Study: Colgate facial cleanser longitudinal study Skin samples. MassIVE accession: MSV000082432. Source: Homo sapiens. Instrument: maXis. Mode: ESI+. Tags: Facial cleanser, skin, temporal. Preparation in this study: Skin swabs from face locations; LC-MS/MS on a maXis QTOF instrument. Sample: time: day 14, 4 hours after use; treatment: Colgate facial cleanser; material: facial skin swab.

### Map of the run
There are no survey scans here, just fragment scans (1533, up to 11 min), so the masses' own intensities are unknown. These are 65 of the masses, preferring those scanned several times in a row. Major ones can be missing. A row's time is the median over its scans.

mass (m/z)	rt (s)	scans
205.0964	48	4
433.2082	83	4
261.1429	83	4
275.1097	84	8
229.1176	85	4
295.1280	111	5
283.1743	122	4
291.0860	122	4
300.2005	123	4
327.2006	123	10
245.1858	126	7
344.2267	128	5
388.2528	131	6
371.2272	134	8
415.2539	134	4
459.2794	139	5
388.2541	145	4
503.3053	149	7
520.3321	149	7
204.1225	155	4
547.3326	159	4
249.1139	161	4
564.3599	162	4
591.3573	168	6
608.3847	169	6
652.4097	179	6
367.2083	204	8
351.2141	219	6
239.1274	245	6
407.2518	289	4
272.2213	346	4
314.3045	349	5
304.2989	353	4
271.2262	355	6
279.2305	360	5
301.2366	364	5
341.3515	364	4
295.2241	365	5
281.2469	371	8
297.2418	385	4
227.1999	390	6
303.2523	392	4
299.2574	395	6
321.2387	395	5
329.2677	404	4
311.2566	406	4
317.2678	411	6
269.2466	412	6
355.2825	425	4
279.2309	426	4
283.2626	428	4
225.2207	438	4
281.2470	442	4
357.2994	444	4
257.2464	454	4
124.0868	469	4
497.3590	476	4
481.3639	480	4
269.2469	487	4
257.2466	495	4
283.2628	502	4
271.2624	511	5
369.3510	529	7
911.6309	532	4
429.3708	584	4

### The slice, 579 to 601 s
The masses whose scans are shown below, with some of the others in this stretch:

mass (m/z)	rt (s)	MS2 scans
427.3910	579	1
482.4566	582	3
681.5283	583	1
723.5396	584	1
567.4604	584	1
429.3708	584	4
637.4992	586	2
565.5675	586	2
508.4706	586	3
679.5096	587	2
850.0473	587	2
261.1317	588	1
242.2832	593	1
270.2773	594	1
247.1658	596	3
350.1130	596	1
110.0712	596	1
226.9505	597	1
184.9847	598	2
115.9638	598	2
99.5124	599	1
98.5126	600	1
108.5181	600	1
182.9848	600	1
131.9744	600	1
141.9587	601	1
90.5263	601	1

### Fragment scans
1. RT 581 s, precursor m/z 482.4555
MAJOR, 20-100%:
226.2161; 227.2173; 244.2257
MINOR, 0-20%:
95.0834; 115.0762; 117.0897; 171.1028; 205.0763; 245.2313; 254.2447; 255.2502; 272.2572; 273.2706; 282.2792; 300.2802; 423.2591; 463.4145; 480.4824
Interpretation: C30H60NO3+; most likely C30H59NO3 as [M+H]+. No structure assigned. A better scan would help confirm this.
Fragment ions: m/z 226.2161 C14H28NO+; m/z 244.2257 C14H30NO2+; m/z 272.2572 C16H34NO2+; m/z 282.2792 C18H36NO+

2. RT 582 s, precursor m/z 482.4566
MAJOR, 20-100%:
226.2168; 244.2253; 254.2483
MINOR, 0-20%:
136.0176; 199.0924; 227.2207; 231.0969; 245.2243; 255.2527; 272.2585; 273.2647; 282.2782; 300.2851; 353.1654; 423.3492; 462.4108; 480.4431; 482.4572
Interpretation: C30H60NO3+; most likely C30H59NO3 as [M+H]+. No structure assigned. Class: Fatty Acyls.
Fragment ions: m/z 226.2168 C14H28NO+; m/z 244.2253 C14H30NO2+; m/z 245.2243 C18H29+; m/z 254.2483 C16H32NO+; m/z 272.2585 C16H34NO2+; m/z 282.2782 C18H36NO+; m/z 482.4572 precursor
Structure candidates for C30H59NO3 [M+H]+, most likely first: CCCCCCCCCCCCCCCC(=O)OCCNC(=O)CCCCCCCCCCC (in silico) (0.16); not listed (0.84)

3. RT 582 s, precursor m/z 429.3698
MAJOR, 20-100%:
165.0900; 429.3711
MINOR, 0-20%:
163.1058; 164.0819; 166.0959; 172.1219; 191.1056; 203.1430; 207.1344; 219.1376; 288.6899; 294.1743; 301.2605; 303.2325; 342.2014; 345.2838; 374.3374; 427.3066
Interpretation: Ion formula probably C29H49O2+.

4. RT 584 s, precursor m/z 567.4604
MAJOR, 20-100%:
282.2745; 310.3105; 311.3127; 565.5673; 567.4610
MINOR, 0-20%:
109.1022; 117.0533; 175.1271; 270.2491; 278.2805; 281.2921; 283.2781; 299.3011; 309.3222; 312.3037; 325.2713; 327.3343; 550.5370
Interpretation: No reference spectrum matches. Formula: undetermined. By mass alone: 117.0533 C5H9O3+, 109.1022 C8H13+.

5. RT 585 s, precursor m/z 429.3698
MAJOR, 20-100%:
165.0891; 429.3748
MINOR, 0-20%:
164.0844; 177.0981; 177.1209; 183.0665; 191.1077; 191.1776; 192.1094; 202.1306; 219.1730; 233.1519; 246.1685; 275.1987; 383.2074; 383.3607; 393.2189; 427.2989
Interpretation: Composition C29H49O2+; not identified further. A better scan would help confirm this.

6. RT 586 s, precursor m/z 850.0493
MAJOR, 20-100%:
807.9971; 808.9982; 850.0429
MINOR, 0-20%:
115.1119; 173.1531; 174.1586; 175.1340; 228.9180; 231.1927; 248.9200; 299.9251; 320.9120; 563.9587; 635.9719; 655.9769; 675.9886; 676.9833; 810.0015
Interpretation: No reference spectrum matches. Formula: undetermined. Precursor loses C3H6 to 807.9971. By mass alone: 174.1586 C8H20N3O+.

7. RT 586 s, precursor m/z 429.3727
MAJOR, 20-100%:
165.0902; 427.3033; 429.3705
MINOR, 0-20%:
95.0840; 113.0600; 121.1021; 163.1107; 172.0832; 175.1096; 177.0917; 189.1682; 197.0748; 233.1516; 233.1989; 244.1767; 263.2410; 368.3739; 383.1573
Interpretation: Ion formula probably C29H49O2+.

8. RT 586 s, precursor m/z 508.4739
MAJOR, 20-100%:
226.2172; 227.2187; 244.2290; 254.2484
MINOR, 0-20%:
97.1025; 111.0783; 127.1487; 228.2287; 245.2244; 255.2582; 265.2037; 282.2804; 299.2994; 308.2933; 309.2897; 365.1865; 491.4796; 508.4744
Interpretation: Ion formula probably C32H62NO3+. A better scan would help confirm this.
Fragment ions: m/z 127.1487 C9H19+; m/z 226.2172 C14H28NO+; m/z 245.2244 C18H29+; m/z 254.2484 C16H32NO+; m/z 282.2804 C18H36NO+; m/z 308.2933 C20H38NO+; m/z 508.4744 precursor

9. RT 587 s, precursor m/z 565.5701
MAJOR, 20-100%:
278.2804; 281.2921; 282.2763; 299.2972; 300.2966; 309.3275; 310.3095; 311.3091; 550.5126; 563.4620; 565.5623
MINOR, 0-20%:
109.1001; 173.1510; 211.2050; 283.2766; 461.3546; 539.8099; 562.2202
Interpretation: Composition C36H73N2O2+; not identified further. A better scan would help confirm this.

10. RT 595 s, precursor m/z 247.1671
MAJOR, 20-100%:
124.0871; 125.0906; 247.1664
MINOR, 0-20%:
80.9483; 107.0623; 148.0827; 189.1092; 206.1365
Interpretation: Ion formula probably C12H19N6+. A better scan would help confirm this.
Fragment ions: m/z 124.0871 C6H10N3+; m/z 247.1664 precursor

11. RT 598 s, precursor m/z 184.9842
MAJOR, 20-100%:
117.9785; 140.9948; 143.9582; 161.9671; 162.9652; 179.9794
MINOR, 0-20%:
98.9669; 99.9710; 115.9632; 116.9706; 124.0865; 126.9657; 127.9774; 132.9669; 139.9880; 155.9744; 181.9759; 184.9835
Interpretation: Likely inorganic or metal-containing ion.

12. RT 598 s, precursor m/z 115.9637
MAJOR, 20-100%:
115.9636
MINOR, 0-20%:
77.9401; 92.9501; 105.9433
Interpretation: Likely inorganic or metal-containing ion. A better scan would help confirm this.

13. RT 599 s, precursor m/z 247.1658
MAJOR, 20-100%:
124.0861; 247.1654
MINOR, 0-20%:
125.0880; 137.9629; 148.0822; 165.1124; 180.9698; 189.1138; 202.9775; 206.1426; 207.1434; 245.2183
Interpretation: Composition C12H19N6+; not identified further. A better scan would help confirm this.
Fragment ions: m/z 124.0861 C6H10N3+; m/z 165.1124 C8H13N4+; m/z 189.1138 C10H13N4+; m/z 247.1654 precursor

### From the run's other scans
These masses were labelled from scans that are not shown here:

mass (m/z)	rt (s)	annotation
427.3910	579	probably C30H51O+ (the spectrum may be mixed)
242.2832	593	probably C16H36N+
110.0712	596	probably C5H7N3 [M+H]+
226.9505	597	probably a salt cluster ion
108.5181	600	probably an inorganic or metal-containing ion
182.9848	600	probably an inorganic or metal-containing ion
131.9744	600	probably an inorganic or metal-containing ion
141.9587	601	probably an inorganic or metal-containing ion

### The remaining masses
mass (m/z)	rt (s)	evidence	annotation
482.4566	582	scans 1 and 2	probably C30H59NO3 [M+H]+
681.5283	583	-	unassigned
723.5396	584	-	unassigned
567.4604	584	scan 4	unassigned
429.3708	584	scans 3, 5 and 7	tentatively C29H49O2+
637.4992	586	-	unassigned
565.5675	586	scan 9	probably C36H73N2O2+
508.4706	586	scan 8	tentatively C32H62NO3+
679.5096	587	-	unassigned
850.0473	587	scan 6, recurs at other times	unassigned (perhaps background, or a peak's tail)
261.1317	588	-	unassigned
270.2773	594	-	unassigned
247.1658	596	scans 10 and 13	tentatively C12H19N6+
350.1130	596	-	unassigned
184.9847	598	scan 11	probably an inorganic or metal-containing ion
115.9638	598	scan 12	probably an inorganic or metal-containing ion
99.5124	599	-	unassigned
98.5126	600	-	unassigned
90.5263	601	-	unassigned